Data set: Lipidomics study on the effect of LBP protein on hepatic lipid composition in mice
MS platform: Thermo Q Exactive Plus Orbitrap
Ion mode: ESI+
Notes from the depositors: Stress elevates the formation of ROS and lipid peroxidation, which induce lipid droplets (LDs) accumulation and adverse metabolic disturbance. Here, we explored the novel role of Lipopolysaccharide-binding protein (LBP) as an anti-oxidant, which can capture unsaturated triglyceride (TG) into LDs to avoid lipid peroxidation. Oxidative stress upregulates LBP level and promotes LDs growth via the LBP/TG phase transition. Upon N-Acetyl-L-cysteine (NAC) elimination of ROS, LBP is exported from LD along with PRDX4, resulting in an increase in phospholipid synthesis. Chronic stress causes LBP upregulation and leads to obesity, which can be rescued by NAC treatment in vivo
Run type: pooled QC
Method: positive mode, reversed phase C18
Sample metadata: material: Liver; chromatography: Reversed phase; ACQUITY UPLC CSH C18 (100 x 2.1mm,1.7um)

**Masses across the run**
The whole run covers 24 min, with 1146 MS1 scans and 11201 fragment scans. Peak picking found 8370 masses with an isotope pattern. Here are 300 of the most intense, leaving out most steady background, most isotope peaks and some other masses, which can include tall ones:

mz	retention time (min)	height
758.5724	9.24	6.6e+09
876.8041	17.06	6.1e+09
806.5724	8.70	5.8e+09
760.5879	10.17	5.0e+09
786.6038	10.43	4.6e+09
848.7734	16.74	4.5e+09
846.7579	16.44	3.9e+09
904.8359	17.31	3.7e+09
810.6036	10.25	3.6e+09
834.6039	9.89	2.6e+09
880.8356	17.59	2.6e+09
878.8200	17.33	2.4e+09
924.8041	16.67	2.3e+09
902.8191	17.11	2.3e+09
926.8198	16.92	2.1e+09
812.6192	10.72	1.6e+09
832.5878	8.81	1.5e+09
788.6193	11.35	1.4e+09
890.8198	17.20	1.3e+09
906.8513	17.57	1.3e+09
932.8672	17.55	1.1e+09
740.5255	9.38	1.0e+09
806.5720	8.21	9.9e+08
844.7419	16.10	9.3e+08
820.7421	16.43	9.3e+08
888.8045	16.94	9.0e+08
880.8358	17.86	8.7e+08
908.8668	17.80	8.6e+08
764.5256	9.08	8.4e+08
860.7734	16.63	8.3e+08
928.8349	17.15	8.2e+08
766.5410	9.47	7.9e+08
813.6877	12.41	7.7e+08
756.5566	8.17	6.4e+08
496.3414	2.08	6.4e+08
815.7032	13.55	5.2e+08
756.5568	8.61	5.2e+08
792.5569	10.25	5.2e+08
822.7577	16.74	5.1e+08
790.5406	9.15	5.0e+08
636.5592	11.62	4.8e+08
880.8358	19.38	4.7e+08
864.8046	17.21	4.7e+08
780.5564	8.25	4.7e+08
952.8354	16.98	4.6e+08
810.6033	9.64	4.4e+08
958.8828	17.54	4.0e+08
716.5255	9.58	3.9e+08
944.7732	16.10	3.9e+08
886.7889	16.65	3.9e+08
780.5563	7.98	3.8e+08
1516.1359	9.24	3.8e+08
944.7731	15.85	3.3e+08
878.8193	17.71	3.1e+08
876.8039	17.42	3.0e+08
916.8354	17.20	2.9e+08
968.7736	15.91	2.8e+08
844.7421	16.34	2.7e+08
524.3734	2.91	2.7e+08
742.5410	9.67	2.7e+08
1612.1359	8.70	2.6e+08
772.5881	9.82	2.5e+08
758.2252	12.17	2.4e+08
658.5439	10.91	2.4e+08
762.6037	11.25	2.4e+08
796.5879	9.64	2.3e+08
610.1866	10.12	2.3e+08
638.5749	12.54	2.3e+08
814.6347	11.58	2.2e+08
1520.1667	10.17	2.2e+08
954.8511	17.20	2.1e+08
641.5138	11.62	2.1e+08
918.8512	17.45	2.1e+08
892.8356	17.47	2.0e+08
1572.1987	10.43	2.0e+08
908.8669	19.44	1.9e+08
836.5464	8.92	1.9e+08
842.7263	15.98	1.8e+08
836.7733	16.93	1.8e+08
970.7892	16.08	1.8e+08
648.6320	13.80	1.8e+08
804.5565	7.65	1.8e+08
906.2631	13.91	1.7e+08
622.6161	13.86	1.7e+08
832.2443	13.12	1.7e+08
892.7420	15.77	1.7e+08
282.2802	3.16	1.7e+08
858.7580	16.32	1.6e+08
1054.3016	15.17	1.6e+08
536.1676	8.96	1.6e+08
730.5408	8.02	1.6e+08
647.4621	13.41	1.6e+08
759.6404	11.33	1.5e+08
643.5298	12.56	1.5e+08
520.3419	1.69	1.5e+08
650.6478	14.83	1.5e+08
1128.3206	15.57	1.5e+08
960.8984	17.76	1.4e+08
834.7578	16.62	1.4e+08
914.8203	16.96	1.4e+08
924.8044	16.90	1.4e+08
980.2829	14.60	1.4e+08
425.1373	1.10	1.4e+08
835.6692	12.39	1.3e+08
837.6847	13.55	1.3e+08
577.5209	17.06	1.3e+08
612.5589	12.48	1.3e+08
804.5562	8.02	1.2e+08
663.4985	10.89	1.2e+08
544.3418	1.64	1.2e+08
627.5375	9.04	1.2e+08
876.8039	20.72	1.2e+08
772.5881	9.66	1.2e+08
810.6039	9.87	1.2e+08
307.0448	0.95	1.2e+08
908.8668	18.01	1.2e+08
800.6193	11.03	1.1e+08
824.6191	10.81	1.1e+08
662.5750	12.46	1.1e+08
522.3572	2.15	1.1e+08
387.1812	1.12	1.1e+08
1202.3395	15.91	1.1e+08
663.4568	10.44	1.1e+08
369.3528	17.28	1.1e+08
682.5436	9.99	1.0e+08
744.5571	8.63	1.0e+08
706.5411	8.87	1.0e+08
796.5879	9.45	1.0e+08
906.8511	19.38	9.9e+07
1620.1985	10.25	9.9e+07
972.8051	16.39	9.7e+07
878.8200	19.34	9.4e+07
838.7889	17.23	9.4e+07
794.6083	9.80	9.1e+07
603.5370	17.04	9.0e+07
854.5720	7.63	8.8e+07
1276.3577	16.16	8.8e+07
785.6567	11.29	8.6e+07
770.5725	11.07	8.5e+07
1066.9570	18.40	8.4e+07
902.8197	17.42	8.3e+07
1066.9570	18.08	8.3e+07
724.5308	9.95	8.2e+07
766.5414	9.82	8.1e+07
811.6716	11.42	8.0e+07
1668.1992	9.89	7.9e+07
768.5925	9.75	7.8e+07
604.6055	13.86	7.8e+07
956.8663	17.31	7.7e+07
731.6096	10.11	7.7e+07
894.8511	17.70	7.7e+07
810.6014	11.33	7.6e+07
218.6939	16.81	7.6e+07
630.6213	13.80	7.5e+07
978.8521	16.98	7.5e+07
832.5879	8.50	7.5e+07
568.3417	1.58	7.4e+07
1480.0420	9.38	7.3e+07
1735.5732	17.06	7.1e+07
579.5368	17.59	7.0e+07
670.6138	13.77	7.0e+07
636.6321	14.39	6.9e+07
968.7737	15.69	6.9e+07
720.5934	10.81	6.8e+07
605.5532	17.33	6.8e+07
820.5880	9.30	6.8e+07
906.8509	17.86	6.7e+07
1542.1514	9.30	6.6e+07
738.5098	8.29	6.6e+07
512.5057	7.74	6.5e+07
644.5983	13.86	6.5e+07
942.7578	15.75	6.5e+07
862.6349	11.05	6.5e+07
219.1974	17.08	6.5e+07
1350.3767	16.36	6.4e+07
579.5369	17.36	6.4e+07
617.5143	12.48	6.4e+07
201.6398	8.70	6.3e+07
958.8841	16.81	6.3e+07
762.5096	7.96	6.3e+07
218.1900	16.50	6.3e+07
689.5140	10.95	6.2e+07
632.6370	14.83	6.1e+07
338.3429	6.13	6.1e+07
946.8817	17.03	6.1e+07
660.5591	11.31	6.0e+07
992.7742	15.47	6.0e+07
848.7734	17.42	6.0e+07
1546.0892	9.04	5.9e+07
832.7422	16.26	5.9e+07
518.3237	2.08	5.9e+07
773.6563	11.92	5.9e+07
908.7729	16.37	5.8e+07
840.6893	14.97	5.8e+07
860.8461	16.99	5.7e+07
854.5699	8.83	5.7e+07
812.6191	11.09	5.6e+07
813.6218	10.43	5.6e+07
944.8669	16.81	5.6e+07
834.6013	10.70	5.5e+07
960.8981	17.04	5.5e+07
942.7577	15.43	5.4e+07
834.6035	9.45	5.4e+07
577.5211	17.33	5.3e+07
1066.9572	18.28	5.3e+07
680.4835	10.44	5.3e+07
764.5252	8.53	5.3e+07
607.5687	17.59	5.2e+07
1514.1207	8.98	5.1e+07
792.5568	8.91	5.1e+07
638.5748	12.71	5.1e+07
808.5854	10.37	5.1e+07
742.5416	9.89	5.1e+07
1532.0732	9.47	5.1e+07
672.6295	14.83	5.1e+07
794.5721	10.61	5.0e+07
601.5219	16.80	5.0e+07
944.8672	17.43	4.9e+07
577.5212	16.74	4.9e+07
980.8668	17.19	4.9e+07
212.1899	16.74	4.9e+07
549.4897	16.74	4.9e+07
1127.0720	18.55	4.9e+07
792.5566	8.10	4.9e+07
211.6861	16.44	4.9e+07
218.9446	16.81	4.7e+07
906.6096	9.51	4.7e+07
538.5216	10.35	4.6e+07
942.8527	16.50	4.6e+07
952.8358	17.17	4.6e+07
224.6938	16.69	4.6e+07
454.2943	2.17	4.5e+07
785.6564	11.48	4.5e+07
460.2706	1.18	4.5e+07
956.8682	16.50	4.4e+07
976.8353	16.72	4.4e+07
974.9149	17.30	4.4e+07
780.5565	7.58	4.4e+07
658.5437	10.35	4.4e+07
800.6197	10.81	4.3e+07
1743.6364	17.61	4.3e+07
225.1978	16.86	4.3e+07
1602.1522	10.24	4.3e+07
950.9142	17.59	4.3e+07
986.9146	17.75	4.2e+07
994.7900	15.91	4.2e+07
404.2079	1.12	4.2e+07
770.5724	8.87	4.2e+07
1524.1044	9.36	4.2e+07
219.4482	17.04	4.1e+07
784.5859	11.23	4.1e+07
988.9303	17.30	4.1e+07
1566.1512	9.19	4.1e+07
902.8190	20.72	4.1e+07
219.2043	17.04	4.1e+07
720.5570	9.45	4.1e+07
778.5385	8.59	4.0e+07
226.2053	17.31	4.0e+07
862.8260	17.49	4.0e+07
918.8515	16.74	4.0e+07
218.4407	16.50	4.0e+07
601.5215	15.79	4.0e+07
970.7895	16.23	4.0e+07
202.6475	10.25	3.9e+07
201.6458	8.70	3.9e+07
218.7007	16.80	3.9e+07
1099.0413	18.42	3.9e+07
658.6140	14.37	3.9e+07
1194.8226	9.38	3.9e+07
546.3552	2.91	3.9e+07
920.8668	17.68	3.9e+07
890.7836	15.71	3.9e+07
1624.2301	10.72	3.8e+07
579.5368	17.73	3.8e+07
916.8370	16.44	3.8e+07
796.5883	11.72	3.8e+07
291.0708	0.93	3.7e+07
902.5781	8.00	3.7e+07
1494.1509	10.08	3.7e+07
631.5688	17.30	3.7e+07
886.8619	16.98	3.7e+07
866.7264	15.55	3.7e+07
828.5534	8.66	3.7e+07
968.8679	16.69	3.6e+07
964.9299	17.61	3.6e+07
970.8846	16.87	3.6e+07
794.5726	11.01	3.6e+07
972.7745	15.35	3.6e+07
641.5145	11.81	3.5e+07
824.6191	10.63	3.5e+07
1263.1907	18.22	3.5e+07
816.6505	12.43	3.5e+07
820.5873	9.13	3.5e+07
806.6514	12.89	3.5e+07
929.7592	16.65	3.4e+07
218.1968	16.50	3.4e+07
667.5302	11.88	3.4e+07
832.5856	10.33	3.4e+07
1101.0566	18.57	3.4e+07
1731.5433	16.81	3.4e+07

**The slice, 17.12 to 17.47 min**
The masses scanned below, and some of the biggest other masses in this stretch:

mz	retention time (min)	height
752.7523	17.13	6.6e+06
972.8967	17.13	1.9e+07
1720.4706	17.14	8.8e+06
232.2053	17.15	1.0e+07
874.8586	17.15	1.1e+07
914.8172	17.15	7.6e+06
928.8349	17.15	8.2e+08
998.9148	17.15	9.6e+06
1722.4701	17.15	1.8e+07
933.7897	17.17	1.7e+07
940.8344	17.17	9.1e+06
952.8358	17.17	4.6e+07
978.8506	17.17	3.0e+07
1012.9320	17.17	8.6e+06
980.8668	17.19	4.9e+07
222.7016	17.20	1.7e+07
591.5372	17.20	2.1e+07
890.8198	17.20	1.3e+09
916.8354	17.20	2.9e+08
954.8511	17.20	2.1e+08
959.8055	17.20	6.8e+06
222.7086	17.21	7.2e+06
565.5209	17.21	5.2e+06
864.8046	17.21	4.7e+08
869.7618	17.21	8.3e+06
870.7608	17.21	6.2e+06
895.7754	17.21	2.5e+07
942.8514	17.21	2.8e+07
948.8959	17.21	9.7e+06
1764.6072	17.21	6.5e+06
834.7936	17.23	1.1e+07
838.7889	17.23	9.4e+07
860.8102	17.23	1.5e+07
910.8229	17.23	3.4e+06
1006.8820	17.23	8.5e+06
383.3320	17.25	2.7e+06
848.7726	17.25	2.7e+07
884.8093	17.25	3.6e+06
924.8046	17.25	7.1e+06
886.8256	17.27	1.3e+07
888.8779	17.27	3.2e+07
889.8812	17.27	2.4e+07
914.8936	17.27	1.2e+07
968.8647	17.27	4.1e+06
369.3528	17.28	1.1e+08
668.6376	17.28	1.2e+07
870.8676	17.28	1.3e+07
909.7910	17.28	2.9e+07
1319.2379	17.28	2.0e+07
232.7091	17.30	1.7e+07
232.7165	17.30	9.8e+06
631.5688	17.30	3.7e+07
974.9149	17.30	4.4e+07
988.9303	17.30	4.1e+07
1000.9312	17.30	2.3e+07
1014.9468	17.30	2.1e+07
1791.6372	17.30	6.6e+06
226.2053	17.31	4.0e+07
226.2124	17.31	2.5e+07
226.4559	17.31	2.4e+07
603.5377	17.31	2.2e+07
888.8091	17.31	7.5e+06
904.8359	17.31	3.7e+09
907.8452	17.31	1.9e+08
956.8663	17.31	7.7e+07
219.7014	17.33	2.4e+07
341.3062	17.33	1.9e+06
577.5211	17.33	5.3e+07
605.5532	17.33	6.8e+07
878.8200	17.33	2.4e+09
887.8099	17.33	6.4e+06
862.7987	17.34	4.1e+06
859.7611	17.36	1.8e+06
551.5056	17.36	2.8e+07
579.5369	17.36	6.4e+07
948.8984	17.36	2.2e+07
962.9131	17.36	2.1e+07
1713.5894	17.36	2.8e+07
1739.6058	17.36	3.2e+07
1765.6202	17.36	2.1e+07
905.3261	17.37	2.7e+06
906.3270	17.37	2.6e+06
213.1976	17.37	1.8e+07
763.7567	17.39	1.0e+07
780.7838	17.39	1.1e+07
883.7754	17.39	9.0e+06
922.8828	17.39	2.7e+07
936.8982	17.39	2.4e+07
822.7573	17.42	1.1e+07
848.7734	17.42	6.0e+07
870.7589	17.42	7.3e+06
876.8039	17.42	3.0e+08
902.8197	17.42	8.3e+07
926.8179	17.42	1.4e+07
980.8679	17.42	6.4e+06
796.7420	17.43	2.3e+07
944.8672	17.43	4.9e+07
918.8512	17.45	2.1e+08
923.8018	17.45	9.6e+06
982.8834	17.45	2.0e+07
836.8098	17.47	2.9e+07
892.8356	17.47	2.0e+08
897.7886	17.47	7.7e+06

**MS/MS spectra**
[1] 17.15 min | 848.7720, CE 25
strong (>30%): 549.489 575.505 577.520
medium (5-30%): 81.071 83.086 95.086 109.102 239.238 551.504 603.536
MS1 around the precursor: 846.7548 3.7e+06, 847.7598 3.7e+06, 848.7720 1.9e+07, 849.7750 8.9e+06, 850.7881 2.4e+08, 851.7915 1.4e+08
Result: Lipid: TG 50:2 (C53H98O6, [M+NH4]+).
Peaks: 81.071: C6H9+ | 83.086: C6H11+ | 95.086: C7H11+ | 109.102: C8H13+

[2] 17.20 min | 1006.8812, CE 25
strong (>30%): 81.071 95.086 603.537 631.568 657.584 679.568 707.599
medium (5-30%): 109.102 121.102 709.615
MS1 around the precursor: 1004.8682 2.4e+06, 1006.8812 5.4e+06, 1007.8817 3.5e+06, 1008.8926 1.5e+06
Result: Level 3: TG 62:7 | C65H112O6 | [M+NH4]+.
Peaks: 81.071: C6H9+ | 95.086: C7H11+ | 109.102: C8H13+ | 121.102: C9H13+ | 631.568: C41H75O4+

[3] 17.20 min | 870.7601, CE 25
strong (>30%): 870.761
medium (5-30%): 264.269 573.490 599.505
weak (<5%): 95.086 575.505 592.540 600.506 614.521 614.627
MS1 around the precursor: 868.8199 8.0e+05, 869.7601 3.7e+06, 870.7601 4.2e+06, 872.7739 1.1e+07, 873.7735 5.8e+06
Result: Ion formula C55H100NO6+; adduct and structure open.

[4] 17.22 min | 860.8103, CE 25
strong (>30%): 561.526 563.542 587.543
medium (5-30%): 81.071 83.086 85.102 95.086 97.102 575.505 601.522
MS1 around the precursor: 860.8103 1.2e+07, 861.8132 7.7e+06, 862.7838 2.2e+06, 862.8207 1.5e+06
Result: Tentative composition C55H106NO5+.
Peaks: 81.071: C6H9+ | 83.086: C6H11+ | 85.102: C6H13+ | 95.086: C7H11+ | 97.102: C7H13+ | 561.526: C37H69O3+ | 563.542: C37H71O3+ | 587.543: C39H71O3+

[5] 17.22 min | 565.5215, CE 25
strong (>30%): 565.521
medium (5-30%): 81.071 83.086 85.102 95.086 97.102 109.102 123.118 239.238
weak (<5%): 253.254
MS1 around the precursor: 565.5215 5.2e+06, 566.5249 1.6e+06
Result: Ion formula C36H69O4+; adduct and structure open.
Peaks: 81.071: C6H9+ | 83.086: C6H11+ | 85.102: C6H13+ | 95.086: C7H11+ | 97.102: C7H13+ | 109.102: C8H13+ | 123.118: C9H15+ | 239.238: C16H31O+ | 253.254: C17H33O+ | 565.521: C36H69O4+ precursor

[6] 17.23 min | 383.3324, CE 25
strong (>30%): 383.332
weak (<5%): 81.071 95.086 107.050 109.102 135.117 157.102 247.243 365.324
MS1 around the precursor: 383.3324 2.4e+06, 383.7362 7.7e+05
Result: Ion formula C27H43O+; adduct and structure open.
Peaks: 81.071: C6H9+ | 95.086: C7H11+ | 107.050: C7H7O+ | 109.102: C8H13+ | 135.117: C10H15+ | 157.102: C12H13+ | 247.243: C18H31+ | 365.324: C27H41+ loss of H2O | 383.332: C27H43O+ precursor

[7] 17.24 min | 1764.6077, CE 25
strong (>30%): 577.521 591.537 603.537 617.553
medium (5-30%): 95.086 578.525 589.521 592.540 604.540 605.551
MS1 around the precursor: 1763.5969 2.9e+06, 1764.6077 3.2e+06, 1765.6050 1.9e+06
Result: Ion formula C114H212NaO10+; adduct and structure open. Another ion of the same compound would help confirm this. Much of the strong signal is not assigned to this ion.

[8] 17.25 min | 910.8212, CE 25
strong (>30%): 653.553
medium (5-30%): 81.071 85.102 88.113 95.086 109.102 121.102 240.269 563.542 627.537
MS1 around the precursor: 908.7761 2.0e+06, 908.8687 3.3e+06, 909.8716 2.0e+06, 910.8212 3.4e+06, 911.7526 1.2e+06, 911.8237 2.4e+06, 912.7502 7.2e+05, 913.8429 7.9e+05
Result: Ion C59H108NO5+, likely [M+NH4]+ of C59H104O5; structure open.
Peaks: 81.071: C6H9+ | 85.102: C6H13+ | 95.086: C7H11+ | 109.102: C8H13+ | 121.102: C9H13+ | 563.542: C37H71O3+ | 627.537: C41H71O4+ | 653.553: C43H73O4+

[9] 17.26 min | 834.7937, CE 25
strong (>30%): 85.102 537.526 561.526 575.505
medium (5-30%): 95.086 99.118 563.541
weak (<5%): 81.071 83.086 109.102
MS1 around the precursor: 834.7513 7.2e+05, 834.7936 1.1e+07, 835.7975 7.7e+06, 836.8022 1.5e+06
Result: Ion C53H104NO5+, likely [M+NH4]+ of C53H100O5; structure open. Likely class: Glycerolipids.
Peaks: 83.086: C6H11+ | 85.102: C6H13+ | 95.086: C7H11+ | 99.118: C7H15+ | 537.526: C35H69O3+ | 561.526: C37H69O3+

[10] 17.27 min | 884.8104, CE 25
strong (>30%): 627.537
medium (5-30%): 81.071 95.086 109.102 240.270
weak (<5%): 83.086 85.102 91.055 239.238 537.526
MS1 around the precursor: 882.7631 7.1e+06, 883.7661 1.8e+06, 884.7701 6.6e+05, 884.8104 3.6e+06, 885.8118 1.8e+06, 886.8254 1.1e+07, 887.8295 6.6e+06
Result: Tentative composition C55H107NNaO5+. Another ion of the same compound would help confirm this.
Peaks: 81.071: C6H9+ | 83.086: C6H11+ | 85.102: C6H13+ | 95.086: C7H11+ | 109.102: C8H13+ | 239.238: C16H31O+ | 240.270: C16H34N+ | 627.537: C39H72NaO4+

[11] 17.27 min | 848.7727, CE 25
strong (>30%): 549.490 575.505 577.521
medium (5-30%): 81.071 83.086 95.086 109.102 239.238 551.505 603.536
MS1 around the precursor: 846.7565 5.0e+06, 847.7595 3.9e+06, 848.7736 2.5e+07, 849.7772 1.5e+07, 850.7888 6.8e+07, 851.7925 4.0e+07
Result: [M+NH4]+ of TG 50:2, C53H98O6 (rule-based lipid annotation).
Peaks: 81.071: C6H9+ | 83.086: C6H11+ | 95.086: C7H11+ | 109.102: C8H13+ | 239.238: C16H31O+ | 549.490: C35H65O4+ | 575.505: C37H67O4+ | 577.521: C37H69O4+

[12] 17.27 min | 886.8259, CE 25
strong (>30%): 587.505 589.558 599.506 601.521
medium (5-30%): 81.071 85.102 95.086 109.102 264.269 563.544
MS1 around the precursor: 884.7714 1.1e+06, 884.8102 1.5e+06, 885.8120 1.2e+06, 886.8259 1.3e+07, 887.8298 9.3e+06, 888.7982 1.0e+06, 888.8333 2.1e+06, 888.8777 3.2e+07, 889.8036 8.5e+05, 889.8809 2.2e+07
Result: Ion C57H108NO5+, likely [M+NH4]+ of C57H104O5; structure open. Likely class: Glycerolipids.
Peaks: 81.071: C6H9+ | 85.102: C6H13+ | 95.086: C7H11+ | 109.102: C8H13+ | 563.544: C37H71O3+ | 587.505: C38H67O4+ | 589.558: C39H73O3+ | 601.521: C39H69O4+

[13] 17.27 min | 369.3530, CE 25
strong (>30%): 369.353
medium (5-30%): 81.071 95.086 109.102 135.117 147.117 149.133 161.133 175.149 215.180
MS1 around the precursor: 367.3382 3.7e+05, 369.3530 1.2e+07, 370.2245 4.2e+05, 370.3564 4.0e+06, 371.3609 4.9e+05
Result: Ion formula C27H45+; adduct and structure open.
Peaks: 81.071: C6H9+ | 95.086: C7H11+ | 109.102: C8H13+ | 135.117: C10H15+ | 147.117: C11H15+ | 149.133: C11H17+ | 161.133: C12H17+ | 175.149: C13H19+ | 215.180: C16H23+ | 369.353: C27H45+ precursor

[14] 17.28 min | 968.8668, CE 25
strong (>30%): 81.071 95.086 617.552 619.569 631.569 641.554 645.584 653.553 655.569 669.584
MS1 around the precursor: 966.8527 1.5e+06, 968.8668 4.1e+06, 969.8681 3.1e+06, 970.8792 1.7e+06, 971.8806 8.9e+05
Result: Ion formula C62H114NO6+; adduct and structure open. Likely class: Glycerolipids.
Peaks: 81.071: C6H9+ | 95.086: C7H11+ | 619.569: C40H75O4+ | 631.569: C41H75O4+ | 641.554: C42H73O4+ | 645.584: C42H77O4+ | 655.569: C43H75O4+

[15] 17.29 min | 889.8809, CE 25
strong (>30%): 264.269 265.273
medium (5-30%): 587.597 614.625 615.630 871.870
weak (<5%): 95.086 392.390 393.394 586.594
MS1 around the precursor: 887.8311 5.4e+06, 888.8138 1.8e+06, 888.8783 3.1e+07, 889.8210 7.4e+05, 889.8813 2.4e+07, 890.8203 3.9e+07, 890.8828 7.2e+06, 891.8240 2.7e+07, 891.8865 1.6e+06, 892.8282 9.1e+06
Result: Ion formula C58H114NO4+; adduct and structure open. What was isolated is the M+1 isotope of that ion.

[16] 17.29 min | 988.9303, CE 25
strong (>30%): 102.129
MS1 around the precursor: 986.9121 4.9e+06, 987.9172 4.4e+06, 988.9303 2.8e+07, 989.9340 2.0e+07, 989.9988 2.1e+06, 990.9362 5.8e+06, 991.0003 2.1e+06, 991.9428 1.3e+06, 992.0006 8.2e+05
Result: Tentative composition C63H122NO6+.

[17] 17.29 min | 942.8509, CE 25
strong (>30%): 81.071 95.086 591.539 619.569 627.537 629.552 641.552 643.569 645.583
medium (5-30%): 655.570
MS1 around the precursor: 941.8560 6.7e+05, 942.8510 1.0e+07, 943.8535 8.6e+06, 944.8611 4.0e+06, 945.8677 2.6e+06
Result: Ion formula C60H112NO6+; adduct and structure open. Likely class: Glycerolipids.
Peaks: 81.071: C6H9+ | 95.086: C7H11+ | 591.539: C38H71O4+ | 619.569: C40H75O4+ | 627.537: C41H71O4+ | 643.569: C42H75O4+ | 655.570: C43H75O4+

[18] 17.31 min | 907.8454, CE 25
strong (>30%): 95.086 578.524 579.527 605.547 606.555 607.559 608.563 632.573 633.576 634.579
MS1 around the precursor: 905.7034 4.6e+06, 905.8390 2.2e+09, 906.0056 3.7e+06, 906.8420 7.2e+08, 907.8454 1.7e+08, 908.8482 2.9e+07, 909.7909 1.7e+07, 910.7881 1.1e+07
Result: Ion formula C56H111N2O6+; adduct and structure open. Another ion of the same compound would help confirm this.
Peaks: 95.086: C7H11+ | 633.576: C40H75NO4+•

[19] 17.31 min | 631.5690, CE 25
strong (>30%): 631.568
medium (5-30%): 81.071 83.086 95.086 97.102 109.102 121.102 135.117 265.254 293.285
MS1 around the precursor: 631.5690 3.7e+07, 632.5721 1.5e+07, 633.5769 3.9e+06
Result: Ion formula C41H75O4+; adduct and structure open.
Peaks: 81.071: C6H9+ | 83.086: C6H11+ | 95.086: C7H11+ | 97.102: C7H13+ | 109.102: C8H13+ | 121.102: C9H13+ | 135.117: C10H15+ | 631.568: C41H75O4+ precursor

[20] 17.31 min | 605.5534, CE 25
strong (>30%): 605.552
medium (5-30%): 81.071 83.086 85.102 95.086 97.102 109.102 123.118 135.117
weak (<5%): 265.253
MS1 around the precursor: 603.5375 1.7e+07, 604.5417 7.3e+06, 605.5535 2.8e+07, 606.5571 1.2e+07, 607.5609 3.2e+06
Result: Ion formula C39H73O4+; adduct and structure open.
Peaks: 81.071: C6H9+ | 83.086: C6H11+ | 85.102: C6H13+ | 95.086: C7H11+ | 97.102: C7H13+ | 109.102: C8H13+ | 123.118: C9H15+ | 135.117: C10H15+ | 605.552: C39H73O4+ precursor

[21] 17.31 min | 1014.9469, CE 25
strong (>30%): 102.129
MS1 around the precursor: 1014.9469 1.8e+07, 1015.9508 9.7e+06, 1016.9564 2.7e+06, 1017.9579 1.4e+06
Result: Tentative composition C65H124NO6+. A better scan would help confirm this.

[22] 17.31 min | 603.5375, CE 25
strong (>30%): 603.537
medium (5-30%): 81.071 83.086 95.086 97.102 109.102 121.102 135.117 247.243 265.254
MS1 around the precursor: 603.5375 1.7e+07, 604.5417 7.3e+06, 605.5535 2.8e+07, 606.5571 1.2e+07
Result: Ion formula C39H71O4+; adduct and structure open.
Peaks: 81.071: C6H9+ | 83.086: C6H11+ | 95.086: C7H11+ | 97.102: C7H13+ | 109.102: C8H13+ | 121.102: C9H13+ | 135.117: C10H15+ | 265.254: C18H33O+ | 603.537: C39H71O4+ precursor

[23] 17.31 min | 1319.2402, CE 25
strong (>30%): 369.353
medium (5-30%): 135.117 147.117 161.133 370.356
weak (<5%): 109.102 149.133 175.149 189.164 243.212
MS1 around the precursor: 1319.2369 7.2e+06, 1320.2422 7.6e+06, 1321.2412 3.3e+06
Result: Ion formula C90H160NO4+; adduct and structure open. Another ion of the same compound would help confirm this.

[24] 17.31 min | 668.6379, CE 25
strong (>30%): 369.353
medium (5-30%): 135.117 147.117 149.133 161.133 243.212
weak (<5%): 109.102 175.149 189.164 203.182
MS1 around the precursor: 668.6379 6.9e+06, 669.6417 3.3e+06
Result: Fragments are those of a cholesteryl ester. Mass fits CE 18:1, C45H78O2, as [M+NH4]+.
Peaks: 109.102: C8H13+ | 135.117: C10H15+ | 147.117: C11H15+ | 149.133: C11H17+ | 161.133: C12H17+ | 175.149: C13H19+ | 203.182: C15H23+ | 243.212: C18H27+

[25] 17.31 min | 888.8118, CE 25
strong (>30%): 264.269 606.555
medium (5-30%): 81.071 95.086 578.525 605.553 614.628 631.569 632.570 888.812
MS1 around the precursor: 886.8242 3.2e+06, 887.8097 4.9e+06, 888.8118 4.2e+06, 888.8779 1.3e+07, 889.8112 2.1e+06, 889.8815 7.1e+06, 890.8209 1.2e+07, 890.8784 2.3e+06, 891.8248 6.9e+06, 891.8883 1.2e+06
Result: Ion formula C57H107O6+; adduct and structure open. What was isolated is the M+1 isotope of that ion. The spectrum may be mixed.

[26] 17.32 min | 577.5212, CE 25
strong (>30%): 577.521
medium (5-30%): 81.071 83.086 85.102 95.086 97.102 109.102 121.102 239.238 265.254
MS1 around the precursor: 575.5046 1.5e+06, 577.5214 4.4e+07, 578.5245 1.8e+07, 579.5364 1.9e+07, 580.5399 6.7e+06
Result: Ion formula C37H69O4+; adduct and structure open. Likely class: Glycerolipids.
Peaks: 81.071: C6H9+ | 83.086: C6H11+ | 85.102: C6H13+ | 95.086: C7H11+ | 97.102: C7H13+ | 109.102: C8H13+ | 121.102: C9H13+ | 577.521: C37H69O4+ precursor

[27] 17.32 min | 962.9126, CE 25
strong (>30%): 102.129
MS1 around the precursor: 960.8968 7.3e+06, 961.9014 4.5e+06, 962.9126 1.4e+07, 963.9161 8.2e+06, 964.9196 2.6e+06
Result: Tentative composition C61H120NO6+. A better scan would help confirm this.

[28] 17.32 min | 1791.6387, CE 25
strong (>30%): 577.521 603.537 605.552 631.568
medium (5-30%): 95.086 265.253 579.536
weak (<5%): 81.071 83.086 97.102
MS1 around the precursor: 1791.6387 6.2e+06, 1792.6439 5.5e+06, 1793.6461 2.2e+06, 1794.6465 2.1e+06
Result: Ion formula C114H216NO12+; adduct and structure open. Another ion of the same compound would help confirm this. Much of the strong signal is not assigned to this ion.

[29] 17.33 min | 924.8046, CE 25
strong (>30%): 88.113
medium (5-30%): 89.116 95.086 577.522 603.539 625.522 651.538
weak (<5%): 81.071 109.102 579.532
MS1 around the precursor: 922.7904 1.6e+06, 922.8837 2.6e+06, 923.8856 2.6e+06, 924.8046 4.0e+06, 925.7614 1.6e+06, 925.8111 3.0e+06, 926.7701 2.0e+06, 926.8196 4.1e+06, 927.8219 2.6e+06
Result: Ion formula C57H107NNaO6+; adduct and structure open. Another ion of the same compound would help confirm this.
Peaks: 88.113: C5H14N+ | 95.086: C7H11+ | 625.522: C39H70NaO4+ | 651.538: C41H72NaO4+

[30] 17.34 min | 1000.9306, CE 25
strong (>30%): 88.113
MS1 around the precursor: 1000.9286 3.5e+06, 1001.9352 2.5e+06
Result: Tentative composition C64H122NO6+. A better scan would help confirm this.

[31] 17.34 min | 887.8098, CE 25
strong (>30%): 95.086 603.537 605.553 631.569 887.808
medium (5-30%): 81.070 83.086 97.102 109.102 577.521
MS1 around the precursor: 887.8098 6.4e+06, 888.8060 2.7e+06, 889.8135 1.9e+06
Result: Ion C57H107O6+, likely [M+H]+ of C57H106O6; structure open.
Peaks: 81.070: C6H9+ | 83.086: C6H11+ | 95.086: C7H11+ | 97.102: C7H13+ | 109.102: C8H13+ | 603.537: C39H71O4+ | 605.553: C39H73O4+ | 631.569: C41H75O4+ | 887.808: C57H107O6+ precursor

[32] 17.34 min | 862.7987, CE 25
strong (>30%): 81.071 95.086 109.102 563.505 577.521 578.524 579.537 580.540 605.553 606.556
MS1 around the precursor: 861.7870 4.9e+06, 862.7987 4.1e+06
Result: Tentative composition C55H105O6+. What was isolated is the M+1 isotope of that ion.

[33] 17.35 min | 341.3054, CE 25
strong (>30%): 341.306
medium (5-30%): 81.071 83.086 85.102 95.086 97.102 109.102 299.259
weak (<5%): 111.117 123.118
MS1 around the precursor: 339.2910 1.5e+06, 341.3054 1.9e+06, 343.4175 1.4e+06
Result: Ion formula C21H41O3+; adduct and structure open. May be an in-source fragment.
Peaks: 81.071: C6H9+ | 83.086: C6H11+ | 85.102: C6H13+ | 95.086: C7H11+ | 97.102: C7H13+ | 109.102: C8H13+ | 111.117: C8H15+ | 123.118: C9H15+ | 341.306: C21H41O3+ precursor

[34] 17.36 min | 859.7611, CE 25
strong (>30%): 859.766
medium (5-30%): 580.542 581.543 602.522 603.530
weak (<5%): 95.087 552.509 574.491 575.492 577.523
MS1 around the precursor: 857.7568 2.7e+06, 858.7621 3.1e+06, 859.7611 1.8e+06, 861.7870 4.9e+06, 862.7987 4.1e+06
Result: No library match. Formula: undetermined. Small ions: 95.087 C7H11+.

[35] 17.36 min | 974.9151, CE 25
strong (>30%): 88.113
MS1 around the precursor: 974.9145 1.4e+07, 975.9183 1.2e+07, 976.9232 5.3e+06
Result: Tentative composition C62H120NO6+. Likely class: Glycerolipids. A better scan would help confirm this.

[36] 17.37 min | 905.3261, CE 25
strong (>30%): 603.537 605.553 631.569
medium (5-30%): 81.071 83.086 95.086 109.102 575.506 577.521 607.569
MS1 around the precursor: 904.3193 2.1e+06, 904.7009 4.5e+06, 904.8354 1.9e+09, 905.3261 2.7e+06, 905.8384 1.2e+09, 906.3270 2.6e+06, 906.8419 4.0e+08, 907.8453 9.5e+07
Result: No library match. Formula: undetermined. Small ions: 109.102 C8H13+, 95.086 C7H11+, 83.086 C6H11+, 81.071 C6H9+. The spectrum may be mixed.

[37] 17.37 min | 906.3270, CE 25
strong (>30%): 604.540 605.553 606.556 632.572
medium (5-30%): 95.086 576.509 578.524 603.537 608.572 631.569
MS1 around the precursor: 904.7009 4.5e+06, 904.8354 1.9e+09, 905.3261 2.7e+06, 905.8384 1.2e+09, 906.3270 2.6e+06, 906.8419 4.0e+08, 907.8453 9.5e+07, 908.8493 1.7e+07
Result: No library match. Formula: undetermined. Small ions: 95.086 C7H11+. The spectrum may be mixed.

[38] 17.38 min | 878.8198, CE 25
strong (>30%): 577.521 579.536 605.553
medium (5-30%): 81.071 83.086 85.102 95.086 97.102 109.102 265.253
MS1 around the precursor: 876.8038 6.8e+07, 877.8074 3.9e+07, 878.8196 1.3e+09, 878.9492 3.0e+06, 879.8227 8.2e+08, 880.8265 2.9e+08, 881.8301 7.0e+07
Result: Lipid: TG 52:1 (C55H104O6, [M+NH4]+).
Peaks: 81.071: C6H9+ | 83.086: C6H11+ | 85.102: C6H13+ | 95.086: C7H11+ | 97.102: C7H13+ | 109.102: C8H13+ | 605.553: C39H73O4+

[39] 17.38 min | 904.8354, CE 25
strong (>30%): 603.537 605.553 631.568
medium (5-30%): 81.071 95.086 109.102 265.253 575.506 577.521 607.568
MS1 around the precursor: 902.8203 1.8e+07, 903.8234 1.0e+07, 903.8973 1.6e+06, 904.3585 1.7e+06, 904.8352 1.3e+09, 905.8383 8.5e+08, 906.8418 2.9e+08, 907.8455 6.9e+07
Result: Elutes with scan 31, and the two masses fit one molecule, C57H106O6, as [M+H]+ there and [M+NH4]+ here. [M+NH4]+ of TG 54:2, C57H106O6 (rule-based lipid annotation).
Peaks: 81.071: C6H9+ | 95.086: C7H11+ | 109.102: C8H13+ | 575.506: C37H67O4+ | 577.521: C37H69O4+ | 603.537: C39H71O4+ | 605.553: C39H73O4+ | 607.568: C39H75O4+ | 631.568: C41H75O4+

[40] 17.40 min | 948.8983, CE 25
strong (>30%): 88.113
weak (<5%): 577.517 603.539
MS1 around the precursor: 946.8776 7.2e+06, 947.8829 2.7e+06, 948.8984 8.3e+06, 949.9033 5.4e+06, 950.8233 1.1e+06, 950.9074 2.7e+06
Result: Tentative composition C60H118NO6+.

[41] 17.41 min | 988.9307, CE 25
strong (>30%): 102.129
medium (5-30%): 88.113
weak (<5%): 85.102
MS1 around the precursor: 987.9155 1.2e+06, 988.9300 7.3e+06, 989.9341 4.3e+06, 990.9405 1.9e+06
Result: Tentative composition C63H122NO6+.

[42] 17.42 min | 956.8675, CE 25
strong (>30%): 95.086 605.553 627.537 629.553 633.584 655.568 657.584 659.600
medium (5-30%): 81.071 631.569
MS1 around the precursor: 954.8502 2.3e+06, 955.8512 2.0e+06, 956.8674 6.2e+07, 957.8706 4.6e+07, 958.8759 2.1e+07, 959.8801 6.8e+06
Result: Lipid: TG 58:4 (C61H110O6, [M+NH4]+). Sum composition; the individual chains are not resolved.
Peaks: 81.071: C6H9+ | 95.086: C7H11+ | 605.553: C39H73O4+ | 627.537: C41H71O4+ | 629.553: C41H73O4+ | 631.569: C41H75O4+ | 633.584: C41H77O4+ | 657.584: C43H77O4+ | 659.600: C43H79O4+

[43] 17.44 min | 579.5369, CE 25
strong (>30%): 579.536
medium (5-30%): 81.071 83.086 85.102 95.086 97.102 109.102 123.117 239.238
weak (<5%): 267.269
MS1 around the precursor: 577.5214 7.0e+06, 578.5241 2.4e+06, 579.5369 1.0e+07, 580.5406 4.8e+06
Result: Ion C37H71O4+, likely [M+H-H2O]+ of C37H72O5; structure open. Likely class: Glycerolipids.
Peaks: 81.071: C6H9+ | 83.086: C6H11+ | 85.102: C6H13+ | 95.086: C7H11+ | 97.102: C7H13+ | 109.102: C8H13+ | 123.117: C9H15+ | 579.536: C37H71O4+ precursor

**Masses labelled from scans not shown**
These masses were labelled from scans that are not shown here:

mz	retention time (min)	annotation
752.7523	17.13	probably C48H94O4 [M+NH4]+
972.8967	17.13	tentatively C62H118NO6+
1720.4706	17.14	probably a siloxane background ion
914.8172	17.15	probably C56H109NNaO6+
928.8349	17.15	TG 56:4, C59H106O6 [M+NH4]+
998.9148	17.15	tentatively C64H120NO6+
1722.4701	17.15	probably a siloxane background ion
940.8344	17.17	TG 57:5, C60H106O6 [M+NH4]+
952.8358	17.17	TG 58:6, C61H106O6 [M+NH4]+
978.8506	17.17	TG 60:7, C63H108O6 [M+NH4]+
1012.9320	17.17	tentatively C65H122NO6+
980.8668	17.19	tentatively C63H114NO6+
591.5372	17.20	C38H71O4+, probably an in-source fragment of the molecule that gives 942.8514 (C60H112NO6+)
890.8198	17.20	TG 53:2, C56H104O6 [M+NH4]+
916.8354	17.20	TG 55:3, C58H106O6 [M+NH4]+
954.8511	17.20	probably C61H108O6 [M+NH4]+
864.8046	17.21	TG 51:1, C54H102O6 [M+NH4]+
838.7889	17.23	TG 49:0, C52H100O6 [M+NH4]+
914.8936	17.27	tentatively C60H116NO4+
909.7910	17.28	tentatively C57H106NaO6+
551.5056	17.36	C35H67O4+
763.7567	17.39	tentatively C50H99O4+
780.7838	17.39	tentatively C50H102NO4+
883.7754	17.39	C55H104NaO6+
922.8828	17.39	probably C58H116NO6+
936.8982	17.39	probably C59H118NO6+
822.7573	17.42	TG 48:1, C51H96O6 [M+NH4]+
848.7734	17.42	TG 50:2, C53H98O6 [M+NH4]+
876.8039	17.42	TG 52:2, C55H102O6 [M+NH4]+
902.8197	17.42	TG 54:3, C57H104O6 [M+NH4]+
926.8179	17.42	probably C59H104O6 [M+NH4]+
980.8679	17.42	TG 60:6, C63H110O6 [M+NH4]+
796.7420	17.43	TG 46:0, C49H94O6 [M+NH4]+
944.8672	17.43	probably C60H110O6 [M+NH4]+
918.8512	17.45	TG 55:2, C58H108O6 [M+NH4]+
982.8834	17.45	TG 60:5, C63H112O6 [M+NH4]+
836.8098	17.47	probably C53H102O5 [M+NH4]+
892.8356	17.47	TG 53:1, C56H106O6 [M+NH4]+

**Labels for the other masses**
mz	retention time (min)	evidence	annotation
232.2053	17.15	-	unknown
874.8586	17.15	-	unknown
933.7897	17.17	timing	probably [M+Na]+ of the molecule that gives 928.8349 (TG 56:4)
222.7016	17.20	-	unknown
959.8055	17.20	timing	probably [M+Na]+ of the molecule that gives 954.8511 (C61H108O6)
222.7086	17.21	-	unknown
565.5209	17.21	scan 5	C36H69O4+
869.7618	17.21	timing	probably [M+Na]+ of the molecule that gives 864.8046 (TG 51:1)
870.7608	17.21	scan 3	probably C55H100NO6+
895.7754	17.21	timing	probably [M+Na]+ of the molecule that gives 890.8198 (TG 53:2)
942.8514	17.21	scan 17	C60H112NO6+
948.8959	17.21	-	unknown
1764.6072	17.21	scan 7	probably C114H212NaO10+ (the spectrum may be mixed)
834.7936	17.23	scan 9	probably C53H100O5 [M+NH4]+
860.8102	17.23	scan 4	tentatively C55H106NO5+
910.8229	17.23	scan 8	probably C59H104O5 [M+NH4]+
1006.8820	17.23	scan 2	TG 62:7, C65H112O6 [M+NH4]+
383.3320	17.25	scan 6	C27H43O+
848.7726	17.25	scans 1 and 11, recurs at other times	TG 50:2, C53H98O6 [M+NH4]+ (perhaps background, or a peak's tail)
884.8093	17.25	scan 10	tentatively C55H107NNaO5+
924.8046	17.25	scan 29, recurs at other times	probably C57H107NNaO6+ (perhaps background, or a peak's tail)
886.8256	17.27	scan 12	probably C57H104O5 [M+NH4]+
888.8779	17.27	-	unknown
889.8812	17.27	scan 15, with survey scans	probably an isotope peak of 888.8779
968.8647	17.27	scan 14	C62H114NO6+
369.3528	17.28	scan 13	C27H45+
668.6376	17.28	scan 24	CE 18:1, C45H78O2 [M+NH4]+
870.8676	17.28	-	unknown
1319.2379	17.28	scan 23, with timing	probably [2M+NH4]+ of the molecule that gives 668.6376 (CE 18:1)
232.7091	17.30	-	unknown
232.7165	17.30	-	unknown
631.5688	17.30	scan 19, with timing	C41H75O4+, probably an in-source fragment of the molecule that gives 904.8359 (TG 54:2)
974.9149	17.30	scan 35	tentatively C62H120NO6+
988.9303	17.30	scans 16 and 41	tentatively C63H122NO6+
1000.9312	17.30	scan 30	tentatively C64H122NO6+
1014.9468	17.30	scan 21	tentatively C65H124NO6+
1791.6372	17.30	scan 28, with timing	probably [2M+NH4]+ of the molecule that gives 904.8359 (TG 54:2)
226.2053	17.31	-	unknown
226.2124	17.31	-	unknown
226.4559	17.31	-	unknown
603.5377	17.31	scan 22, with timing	C39H71O4+, probably an in-source fragment of the molecule that gives 904.8359 (TG 54:2)
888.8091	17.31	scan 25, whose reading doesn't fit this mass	unknown
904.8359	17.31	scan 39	TG 54:2, C57H106O6 [M+NH4]+
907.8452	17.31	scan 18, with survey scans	probably an isotope peak of 904.8359, and not the ion that its scan alone suggests
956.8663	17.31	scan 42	TG 58:4, C61H110O6 [M+NH4]+
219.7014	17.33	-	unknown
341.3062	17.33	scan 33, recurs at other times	C21H41O3+ (perhaps background, or a peak's tail)
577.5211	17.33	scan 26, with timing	C37H69O4+, probably an in-source fragment of the molecule that gives 904.8359 (TG 54:2)
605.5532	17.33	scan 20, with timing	C39H73O4+, probably an in-source fragment of the molecule that gives 904.8359 (TG 54:2)
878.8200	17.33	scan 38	TG 52:1, C55H104O6 [M+NH4]+
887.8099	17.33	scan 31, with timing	probably [M+H]+ of the molecule that gives 904.8359 (TG 54:2)
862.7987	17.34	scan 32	perhaps an isotope peak of C55H105O6+
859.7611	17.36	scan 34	unknown
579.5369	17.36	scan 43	probably C37H72O5 [M+H-H2O]+
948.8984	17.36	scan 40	tentatively C60H118NO6+
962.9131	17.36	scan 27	tentatively C61H120NO6+
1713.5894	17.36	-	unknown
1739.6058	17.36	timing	probably [2M+NH4]+ of the molecule that gives 878.8200 (TG 52:1)
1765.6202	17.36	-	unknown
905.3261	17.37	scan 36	unknown
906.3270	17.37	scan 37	unknown
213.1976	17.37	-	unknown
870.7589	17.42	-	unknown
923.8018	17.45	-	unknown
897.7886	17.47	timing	probably [M+Na]+ of the molecule that gives 892.8356 (TG 53:1)

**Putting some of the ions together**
- At 17.15 min, 2 masses probably come from one molecule, TG 56:4 (C59H106O6): 928.8349 [M+NH4]+ and 933.7897 [M+Na]+.
- At 17.20 min, 2 masses probably come from one molecule, TG 53:2 (C56H104O6): 890.8198 [M+NH4]+ and 895.7754 [M+Na]+.
- At 17.20 min, 2 masses probably come from one molecule, C61H108O6: 954.8511 [M+NH4]+ and 959.8055 [M+Na]+.
- At 17.21 min, 2 masses probably come from one molecule, TG 51:1 (C54H102O6): 864.8046 [M+NH4]+ and 869.7618 [M+Na]+.
- At 17.28 min, 2 masses probably come from one molecule, CE 18:1 (C45H78O2): 668.6376 [M+NH4]+ and 1319.2379 [2M+NH4]+.
- At 17.31 min, 7 masses probably come from one molecule, TG 54:2 (C57H106O6): 904.8359 [M+NH4]+, 887.8099 [M+H]+, 1791.6372 [2M+NH4]+, 577.5211 fragment, 603.5377 fragment, 605.5532 fragment and 631.5688 fragment.
- At 17.33 min, 2 masses probably come from one molecule, TG 52:1 (C55H104O6): 878.8200 [M+NH4]+ and 1739.6058 [2M+NH4]+.
- At 17.47 min, 2 masses probably come from one molecule, TG 53:1 (C56H106O6): 892.8356 [M+NH4]+ and 897.7886 [M+Na]+.